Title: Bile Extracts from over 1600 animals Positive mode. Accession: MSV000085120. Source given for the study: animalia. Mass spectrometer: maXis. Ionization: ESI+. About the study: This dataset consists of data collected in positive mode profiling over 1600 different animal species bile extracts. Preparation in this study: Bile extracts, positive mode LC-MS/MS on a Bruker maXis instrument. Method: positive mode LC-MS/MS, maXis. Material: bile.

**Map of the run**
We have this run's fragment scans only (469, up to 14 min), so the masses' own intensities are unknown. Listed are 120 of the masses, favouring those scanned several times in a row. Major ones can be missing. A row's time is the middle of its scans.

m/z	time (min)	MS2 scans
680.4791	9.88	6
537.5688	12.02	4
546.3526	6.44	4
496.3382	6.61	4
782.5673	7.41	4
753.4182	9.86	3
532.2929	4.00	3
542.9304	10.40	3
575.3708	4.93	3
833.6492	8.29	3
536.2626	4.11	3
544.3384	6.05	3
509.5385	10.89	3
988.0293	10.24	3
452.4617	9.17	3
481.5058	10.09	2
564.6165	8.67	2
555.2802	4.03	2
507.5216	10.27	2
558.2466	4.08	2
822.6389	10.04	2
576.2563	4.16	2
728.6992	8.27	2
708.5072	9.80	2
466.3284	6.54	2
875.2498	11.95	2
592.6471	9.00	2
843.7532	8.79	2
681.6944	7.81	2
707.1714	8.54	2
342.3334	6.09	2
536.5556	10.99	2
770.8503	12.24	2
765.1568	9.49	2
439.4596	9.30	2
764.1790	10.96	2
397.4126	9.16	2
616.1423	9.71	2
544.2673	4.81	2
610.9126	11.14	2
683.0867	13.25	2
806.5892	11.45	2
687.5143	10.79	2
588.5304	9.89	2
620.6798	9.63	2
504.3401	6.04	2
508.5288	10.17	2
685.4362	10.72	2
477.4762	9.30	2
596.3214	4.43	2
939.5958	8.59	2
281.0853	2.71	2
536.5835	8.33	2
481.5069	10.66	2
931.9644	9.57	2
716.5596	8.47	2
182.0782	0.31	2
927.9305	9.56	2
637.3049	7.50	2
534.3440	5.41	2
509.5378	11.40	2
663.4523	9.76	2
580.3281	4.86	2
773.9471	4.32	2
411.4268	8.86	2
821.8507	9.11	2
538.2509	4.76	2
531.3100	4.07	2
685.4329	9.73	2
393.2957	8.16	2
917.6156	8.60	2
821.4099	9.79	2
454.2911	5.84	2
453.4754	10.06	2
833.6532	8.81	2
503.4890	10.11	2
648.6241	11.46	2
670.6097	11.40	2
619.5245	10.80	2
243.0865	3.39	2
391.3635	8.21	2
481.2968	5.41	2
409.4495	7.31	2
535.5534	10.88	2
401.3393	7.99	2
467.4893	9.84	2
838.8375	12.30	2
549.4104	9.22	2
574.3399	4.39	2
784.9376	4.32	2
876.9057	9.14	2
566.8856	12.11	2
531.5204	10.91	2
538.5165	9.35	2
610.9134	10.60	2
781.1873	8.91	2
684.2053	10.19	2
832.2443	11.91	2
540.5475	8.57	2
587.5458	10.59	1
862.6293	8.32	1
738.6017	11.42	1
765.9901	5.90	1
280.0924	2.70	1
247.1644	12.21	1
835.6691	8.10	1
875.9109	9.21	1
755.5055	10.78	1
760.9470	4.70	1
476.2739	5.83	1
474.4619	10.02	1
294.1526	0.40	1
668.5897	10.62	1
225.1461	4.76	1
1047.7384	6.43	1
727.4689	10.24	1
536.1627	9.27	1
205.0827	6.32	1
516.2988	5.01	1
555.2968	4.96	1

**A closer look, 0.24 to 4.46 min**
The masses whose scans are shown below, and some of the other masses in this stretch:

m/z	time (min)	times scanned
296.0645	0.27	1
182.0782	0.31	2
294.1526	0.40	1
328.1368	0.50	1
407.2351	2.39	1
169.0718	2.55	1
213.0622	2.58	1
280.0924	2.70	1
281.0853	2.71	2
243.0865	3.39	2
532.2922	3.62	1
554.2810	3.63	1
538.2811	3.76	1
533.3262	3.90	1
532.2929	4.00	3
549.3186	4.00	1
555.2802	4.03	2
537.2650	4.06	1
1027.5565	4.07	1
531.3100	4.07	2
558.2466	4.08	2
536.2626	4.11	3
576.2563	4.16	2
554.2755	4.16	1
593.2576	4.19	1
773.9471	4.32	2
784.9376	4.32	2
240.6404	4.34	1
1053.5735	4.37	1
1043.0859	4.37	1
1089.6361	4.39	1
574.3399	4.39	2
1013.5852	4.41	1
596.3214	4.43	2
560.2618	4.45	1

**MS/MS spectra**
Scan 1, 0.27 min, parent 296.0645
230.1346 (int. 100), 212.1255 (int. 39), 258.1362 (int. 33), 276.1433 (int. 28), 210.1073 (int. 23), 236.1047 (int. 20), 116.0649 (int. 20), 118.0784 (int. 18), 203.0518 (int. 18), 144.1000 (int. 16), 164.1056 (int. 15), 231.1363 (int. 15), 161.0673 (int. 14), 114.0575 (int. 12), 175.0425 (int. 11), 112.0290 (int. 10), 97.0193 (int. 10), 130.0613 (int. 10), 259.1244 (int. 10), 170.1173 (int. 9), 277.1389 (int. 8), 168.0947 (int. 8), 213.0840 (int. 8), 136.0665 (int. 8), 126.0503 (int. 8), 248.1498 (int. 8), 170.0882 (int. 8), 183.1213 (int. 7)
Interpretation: Ion formula probably C8H20KNO6P+. A better scan would help confirm this. Much of the strong signal is not assigned to this ion.

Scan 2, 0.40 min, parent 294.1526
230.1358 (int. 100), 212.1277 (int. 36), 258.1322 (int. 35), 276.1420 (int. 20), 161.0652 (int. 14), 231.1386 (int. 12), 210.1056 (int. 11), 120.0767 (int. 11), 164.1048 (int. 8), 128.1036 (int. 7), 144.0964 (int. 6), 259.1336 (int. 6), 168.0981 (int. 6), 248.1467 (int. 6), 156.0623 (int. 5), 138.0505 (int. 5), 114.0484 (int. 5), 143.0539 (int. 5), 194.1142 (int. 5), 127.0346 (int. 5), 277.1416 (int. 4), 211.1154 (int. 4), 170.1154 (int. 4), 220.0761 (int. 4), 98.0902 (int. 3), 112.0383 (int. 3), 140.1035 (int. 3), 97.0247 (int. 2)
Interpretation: Ion formula probably C12H24NO7+.

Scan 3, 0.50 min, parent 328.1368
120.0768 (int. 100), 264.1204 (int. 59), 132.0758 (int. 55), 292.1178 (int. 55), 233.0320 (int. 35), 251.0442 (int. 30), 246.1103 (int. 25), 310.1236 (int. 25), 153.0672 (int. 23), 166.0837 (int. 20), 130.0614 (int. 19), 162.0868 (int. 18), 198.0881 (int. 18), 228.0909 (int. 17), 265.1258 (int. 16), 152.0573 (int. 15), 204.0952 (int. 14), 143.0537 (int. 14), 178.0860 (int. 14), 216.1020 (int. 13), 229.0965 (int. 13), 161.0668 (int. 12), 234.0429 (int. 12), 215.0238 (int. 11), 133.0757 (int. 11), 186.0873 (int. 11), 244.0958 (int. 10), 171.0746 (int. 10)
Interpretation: Ion C15H22NO7+, likely [M+H]+ of C15H21NO7; structure open.

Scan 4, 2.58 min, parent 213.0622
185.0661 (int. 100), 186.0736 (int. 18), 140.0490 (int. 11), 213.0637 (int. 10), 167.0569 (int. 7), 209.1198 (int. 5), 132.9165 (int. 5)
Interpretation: Ion formula probably C10H10N2NaO2+. This ion alone may not settle the call.

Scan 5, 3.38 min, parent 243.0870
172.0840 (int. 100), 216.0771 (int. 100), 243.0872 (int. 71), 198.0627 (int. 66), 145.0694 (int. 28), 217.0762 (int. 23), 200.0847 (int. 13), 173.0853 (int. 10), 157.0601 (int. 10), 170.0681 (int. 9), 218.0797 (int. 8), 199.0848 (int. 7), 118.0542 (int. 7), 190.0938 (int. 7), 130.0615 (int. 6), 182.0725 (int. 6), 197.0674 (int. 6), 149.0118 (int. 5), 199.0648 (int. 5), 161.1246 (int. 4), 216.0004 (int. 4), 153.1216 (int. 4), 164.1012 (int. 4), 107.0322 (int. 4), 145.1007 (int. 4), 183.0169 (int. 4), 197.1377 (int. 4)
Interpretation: Likely lumichrome, Cc1cc2nc3[nH]c(=O)[nH]c(=O)c3nc2cc1C (C12H10N4O2, [M+H]+). Much of the strong signal is not assigned to this ion.

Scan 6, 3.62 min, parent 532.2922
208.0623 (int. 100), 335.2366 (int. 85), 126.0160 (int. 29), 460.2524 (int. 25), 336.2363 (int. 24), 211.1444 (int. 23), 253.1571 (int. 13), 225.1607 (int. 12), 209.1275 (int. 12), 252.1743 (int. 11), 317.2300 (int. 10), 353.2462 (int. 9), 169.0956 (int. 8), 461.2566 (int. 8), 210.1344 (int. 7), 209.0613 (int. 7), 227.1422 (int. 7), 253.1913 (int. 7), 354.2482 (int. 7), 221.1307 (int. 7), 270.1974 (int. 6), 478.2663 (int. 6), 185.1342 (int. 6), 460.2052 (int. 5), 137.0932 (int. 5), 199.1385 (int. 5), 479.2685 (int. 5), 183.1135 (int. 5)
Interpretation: Ion C26H46NO8S+, likely [M+H]+ of C26H45NO8S; structure open.
Peak assignments: m/z 208.0623 C7H14NO4S+; m/z 210.1344 C8H20NO5+; m/z 227.1422 C16H19O+; m/z 252.1743 C18H22N+; m/z 253.1571 C18H21O+; m/z 335.2366 C24H31O+; m/z 353.2462 C24H33O2+; m/z 354.2482 C16H36NO7+; m/z 460.2524 C26H38NO4S+; m/z 479.2685 C23H43O8S+ (loss of C3H3N)

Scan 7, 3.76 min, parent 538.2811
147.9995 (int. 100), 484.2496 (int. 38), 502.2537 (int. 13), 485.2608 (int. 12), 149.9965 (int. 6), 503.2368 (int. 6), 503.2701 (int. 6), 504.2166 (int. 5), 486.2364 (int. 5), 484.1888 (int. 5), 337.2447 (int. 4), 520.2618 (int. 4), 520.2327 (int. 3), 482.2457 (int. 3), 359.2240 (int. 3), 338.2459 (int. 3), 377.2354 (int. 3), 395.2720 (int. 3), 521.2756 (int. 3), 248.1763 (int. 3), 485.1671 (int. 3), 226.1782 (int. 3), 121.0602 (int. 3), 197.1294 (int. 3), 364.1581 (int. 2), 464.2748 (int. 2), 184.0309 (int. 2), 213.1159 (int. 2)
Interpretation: Ion formula C26H45NNaO7S+; adduct and structure open.
Peak assignments: m/z 147.9995 C5H3NNaO3+

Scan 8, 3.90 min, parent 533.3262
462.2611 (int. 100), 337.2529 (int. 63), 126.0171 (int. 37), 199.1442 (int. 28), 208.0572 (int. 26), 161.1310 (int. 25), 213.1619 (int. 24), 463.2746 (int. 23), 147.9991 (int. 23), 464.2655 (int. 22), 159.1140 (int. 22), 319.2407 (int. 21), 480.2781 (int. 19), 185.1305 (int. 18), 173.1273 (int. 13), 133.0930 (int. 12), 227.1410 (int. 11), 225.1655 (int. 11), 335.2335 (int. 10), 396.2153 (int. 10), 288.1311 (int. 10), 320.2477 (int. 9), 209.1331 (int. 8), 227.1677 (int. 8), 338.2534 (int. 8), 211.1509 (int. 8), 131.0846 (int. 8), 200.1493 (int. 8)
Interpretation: Tentatively Taurocholic acid, CC(CCC(=O)NCCS(=O)(=O)O)C1CCC2C3C(O)CC4CC(O)CCC4(C)C3CC(O)C12C or a related isomer (C26H45NO7S, [M+NH4]+). Likely class: Steroids and steroid derivatives.
Peak assignments: m/z 131.0846 C10H11+; m/z 173.1273 C8H17N2O2+; m/z 199.1442 C10H19N2O2+; m/z 209.1331 C16H17+; m/z 211.1509 C13H23S+; m/z 225.1655 C14H25S+; m/z 335.2335 C19H31N2O3+; m/z 463.2746 C26H41NO4S+•; m/z 480.2781 C26H42NO5S+ (loss of 2 H2O + NH3)

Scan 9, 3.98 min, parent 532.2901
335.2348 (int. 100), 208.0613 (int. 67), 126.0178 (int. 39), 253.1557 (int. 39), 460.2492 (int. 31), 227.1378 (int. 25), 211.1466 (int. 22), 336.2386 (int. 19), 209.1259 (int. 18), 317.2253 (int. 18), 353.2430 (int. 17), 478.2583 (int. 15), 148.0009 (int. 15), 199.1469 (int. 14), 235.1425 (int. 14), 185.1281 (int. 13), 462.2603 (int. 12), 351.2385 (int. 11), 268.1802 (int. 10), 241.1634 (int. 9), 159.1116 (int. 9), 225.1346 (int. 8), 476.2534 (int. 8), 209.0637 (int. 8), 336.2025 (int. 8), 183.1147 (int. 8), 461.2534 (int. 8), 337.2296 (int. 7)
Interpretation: Ion C26H46NO8S+, likely [M+H]+ of C26H45NO8S; structure open. Likely class: Steroids and steroid derivatives.
Peak assignments: m/z 126.0178 C5H4NO3+; m/z 199.1469 C15H19+; m/z 208.0613 C10H10NO4+; m/z 211.1466 C16H19+; m/z 268.1802 C19H24O+•; m/z 317.2253 C24H29+; m/z 335.2348 C24H31O+; m/z 336.2025 C15H30NO7+; m/z 351.2385 C17H35O7+; m/z 460.2492 C26H38NO4S+

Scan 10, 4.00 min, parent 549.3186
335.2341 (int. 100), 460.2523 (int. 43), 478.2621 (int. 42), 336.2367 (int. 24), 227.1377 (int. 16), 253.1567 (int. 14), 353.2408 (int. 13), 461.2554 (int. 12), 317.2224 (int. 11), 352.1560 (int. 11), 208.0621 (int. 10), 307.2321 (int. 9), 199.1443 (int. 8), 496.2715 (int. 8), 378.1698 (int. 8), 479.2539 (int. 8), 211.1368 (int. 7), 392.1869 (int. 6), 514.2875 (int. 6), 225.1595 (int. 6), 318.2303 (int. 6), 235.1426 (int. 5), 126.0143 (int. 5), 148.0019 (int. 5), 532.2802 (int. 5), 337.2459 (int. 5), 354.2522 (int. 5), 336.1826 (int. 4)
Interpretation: Appears at about the same time as scan 9, and the two masses fit one molecule, C26H45NO8S, as [M+H]+ there and [M+NH4]+ here. So this ion is probably C26H49N2O8S+.
Candidates for C26H45NO8S [M+NH4]+, with the chance of each: CC(CCC(=O)NCCS(=O)(=O)O)C1CCC2C3C(O)CC4C(O)C(O)CCC4(C)C3CC(O)C12C: 0.09; CC(CCC(=O)NCCS(=O)(=O)O)C1CCC2(O)C3C(O)CC4CC(O)CC(O)C4(C)C3CCC12C: 0.06; CC(CCC(=O)NCCS(=O)(=O)O)C1CCC2C3C(O)CC4CC(O)CC(O)C4(C)C3CC(O)C12C (in silico): 0.03; something else: 0.82
Peak assignments: m/z 199.1443 C10H19N2O2+; m/z 208.0621 C13H8N2O+•; m/z 225.1595 C12H21N2O2+; m/z 227.1377 C11H19N2O3+; m/z 235.1426 C13H19N2O2+; m/z 253.1567 C10H25N2O3S+; m/z 336.1826 C15H30NO5S+; m/z 460.2523 C26H38NO4S+; m/z 478.2621 C26H40NO5S+; m/z 496.2715 C26H42NO6S+ (loss of 2 H2O + NH3)

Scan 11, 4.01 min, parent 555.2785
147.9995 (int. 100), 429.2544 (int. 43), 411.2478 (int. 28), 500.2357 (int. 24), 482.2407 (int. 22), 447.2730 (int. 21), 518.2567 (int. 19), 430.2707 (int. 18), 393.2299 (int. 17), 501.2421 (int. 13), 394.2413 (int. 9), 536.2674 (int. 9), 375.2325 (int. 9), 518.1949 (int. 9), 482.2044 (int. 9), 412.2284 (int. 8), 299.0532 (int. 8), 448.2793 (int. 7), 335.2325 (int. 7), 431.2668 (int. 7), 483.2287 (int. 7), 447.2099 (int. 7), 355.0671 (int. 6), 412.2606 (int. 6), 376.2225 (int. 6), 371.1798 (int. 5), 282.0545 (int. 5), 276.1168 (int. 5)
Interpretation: Ion C26H45NNaO8S+, likely [M+Na]+ of C26H45NO8S; structure open. The selected precursor is its M+1 isotope peak.

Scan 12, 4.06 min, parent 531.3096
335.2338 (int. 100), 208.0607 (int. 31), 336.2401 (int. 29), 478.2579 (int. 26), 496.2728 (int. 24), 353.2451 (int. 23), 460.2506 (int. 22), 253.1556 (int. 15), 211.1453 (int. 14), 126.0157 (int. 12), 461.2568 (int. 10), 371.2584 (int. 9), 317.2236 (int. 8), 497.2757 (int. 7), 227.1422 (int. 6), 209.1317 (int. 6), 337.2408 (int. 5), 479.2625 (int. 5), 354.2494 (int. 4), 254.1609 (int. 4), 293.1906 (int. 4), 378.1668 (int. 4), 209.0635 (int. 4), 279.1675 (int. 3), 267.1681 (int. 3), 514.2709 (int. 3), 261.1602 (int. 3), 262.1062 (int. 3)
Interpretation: Ion C26H47N2O7S+, likely [M+NH4]+ of C26H43NO7S; structure open. Likely class: Steroids and steroid derivatives.
Candidates for C26H43NO7S [M+NH4]+, with the chance of each: 7-oxo-taurodeoxycholate, CC(CCC(=O)NCCS(=O)(=O)O)C1CCC2C3C(=O)CC4CC(O)CCC4(C)C3CC(O)C12C: 0.48; something else: 0.52
Peak assignments: m/z 208.0607 C10H10NO4+; m/z 227.1422 C16H19O+; m/z 253.1556 C13H21N2O3+; m/z 371.2584 C24H35O3+; m/z 460.2506 C26H38NO4S+; m/z 496.2728 C26H42NO6S+ (loss of H2O + NH3)

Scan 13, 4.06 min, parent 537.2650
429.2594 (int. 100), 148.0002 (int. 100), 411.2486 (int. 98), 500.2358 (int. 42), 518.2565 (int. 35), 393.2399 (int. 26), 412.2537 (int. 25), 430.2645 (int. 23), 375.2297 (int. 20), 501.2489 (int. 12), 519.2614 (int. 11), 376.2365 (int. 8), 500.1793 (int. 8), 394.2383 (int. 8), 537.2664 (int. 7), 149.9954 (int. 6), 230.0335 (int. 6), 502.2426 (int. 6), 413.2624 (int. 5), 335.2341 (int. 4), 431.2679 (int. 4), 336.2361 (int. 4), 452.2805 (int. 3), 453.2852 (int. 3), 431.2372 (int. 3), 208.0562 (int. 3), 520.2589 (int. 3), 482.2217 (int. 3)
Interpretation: Tentatively CC(CCC(=O)NCCS(=O)(=O)O)C1CCC2C3C(O)CC4CC(=O)CCC4(C)C3CC(O)C12C or a related isomer (C26H43NO7S, [M+Na]+). Likely class: Steroids and steroid derivatives. The selected precursor is its M+1 isotope peak.

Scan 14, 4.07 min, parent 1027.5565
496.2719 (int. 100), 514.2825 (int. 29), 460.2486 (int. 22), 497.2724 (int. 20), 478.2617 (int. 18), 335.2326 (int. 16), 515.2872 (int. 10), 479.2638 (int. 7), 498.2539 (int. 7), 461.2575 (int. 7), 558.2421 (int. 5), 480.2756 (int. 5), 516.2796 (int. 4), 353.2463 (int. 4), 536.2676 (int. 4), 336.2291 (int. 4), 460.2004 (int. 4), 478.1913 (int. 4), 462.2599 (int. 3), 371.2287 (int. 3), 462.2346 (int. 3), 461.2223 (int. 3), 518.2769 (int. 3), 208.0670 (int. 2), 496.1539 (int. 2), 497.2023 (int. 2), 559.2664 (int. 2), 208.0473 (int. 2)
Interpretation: Elutes with scan 12, and together they fit one molecule, C26H43NO7S, as [M+NH4]+ there and [2M+H]+ here. So this ion is probably C52H87N2O14S2+.
Peak assignments: m/z 335.2326 C19H31N2O3+

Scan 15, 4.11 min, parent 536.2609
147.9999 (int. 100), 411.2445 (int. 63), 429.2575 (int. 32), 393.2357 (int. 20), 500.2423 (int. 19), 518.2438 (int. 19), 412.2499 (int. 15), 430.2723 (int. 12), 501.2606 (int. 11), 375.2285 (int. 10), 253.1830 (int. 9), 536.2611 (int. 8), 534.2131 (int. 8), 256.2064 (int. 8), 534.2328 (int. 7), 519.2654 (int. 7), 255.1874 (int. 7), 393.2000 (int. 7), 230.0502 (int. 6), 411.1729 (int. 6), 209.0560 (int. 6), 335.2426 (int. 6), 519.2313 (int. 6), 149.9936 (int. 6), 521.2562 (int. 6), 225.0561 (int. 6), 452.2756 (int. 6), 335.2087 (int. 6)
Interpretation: Elutes with scan 12, and together they fit one molecule, C26H43NO7S, as [M+NH4]+ there and [M+Na]+ here. That would make the ion C26H43NNaO7S+.
Peak assignments: m/z 147.9999 C5H3NNaO3+; m/z 225.0561 C9H14NaO3S+; m/z 256.2064 C18H26N+; m/z 335.2426 C17H35O6+; m/z 411.2445 C22H37NO4S+•; m/z 430.2723 C24H41NNaO2S+; m/z 536.2611 C26H43NNaO7S+ (precursor)

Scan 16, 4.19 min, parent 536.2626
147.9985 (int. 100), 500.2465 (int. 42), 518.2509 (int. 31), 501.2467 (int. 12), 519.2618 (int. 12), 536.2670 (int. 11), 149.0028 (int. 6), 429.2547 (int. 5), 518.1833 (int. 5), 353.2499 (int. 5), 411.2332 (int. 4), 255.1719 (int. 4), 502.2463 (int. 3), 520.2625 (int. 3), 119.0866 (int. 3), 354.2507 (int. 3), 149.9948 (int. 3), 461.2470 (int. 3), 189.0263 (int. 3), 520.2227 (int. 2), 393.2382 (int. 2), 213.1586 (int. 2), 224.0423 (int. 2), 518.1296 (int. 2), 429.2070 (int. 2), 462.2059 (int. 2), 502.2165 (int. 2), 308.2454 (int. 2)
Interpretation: Comes out with scan 12, and together they fit one molecule, C26H43NO7S, as [M+NH4]+ there and [M+Na]+ here. The ion is then C26H43NNaO7S+.
Peak assignments: m/z 518.2509 C26H41NNaO6S+ (loss of H2O); m/z 519.2618 C26H42NNaO6S+•; m/z 536.2670 C26H43NNaO7S+ (precursor)

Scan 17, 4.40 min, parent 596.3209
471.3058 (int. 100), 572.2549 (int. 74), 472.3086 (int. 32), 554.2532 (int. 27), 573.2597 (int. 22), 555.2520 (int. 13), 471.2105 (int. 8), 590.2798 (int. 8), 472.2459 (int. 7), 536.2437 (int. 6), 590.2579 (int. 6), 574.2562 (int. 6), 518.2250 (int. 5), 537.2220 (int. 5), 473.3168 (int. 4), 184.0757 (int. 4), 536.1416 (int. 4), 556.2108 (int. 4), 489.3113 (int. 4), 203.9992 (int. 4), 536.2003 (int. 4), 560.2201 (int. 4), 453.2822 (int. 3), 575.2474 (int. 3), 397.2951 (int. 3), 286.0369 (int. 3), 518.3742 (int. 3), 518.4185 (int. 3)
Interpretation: Ion formula C29H51NNaO8S+; adduct and structure open. A better scan would help confirm this. Much of the strong signal is not assigned to this ion.

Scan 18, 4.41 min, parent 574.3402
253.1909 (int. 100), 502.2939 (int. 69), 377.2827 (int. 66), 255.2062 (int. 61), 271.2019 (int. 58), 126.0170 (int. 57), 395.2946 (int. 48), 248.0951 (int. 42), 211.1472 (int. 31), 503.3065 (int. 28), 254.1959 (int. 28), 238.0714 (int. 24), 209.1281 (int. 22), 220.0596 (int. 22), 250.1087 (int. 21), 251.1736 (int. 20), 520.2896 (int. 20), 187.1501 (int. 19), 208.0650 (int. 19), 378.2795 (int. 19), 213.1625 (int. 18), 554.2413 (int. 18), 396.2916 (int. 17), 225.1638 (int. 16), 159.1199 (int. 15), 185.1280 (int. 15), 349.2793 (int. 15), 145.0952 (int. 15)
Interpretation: Ion formula C29H52NO8S+; adduct and structure open. Likely class: Steroids and steroid derivatives.
Peak assignments: m/z 159.1199 C9H19S+; m/z 187.1501 C11H23S+; m/z 211.1472 C16H19+; m/z 213.1625 C16H21+; m/z 220.0596 C11H10NO4+; m/z 225.1638 C17H21+; m/z 238.0714 C11H12NO5+; m/z 248.0951 C10H18NO4S+; m/z 349.2793 C22H39NS+•; m/z 377.2827 C27H37O+; m/z 378.2795 C26H36NO+; m/z 395.2946 C27H39O2+; m/z 396.2916 C23H42NO2S+; m/z 502.2939 C26H46O7S+•; m/z 503.3065 C29H45NO4S+•

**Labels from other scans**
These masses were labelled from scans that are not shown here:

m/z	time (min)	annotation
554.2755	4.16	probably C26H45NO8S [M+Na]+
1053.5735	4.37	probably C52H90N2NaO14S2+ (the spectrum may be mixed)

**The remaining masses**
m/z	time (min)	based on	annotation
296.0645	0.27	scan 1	tentatively C8H20KNO6P+ (the spectrum may be mixed)
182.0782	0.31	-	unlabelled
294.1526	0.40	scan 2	tentatively C12H24NO7+
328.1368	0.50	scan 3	probably C15H21NO7 [M+H]+
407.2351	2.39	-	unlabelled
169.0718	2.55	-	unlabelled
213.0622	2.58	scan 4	tentatively C10H10N2NaO2+
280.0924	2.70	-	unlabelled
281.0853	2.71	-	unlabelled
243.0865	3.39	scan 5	likely lumichrome, C12H10N4O2 [M+H]+ (the spectrum may be mixed)
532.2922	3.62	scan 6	probably C26H45NO8S [M+H]+
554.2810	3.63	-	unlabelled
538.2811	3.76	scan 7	C26H45NNaO7S+
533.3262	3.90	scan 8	tentatively Taurocholic acid or an isomer, C26H45NO7S [M+NH4]+
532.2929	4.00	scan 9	probably C26H45NO8S [M+H]+
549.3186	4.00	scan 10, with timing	probably [M+NH4]+ of the molecule that gives 532.2929 (C26H45NO8S)
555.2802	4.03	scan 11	perhaps an isotope peak of C26H45NNaO8S+
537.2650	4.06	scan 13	perhaps an isotope peak of C26H43NNaO7S+
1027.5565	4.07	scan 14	C52H87N2O14S2+
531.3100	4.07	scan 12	probably C26H43NO7S [M+NH4]+
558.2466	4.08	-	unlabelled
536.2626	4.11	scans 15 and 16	probably C26H43NO7S [M+Na]+
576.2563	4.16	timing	probably [M+2Na-H]+ of the molecule that gives 554.2755 (C26H45NO8S)
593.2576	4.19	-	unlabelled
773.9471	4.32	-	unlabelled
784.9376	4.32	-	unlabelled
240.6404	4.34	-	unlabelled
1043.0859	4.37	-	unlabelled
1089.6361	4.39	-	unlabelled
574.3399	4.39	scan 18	C29H52NO8S+
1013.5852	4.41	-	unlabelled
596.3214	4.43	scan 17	probably C29H51NNaO8S+ (the spectrum may be mixed)
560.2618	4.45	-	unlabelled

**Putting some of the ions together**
- At 4.00 min, 2 masses probably come from one molecule, C26H45NO8S: 532.2929 [M+H]+ and 549.3186 [M+NH4]+.
- At 4.16 min, 2 masses probably come from one molecule, C26H45NO8S: 554.2755 [M+Na]+ and 576.2563 [M+2Na-H]+.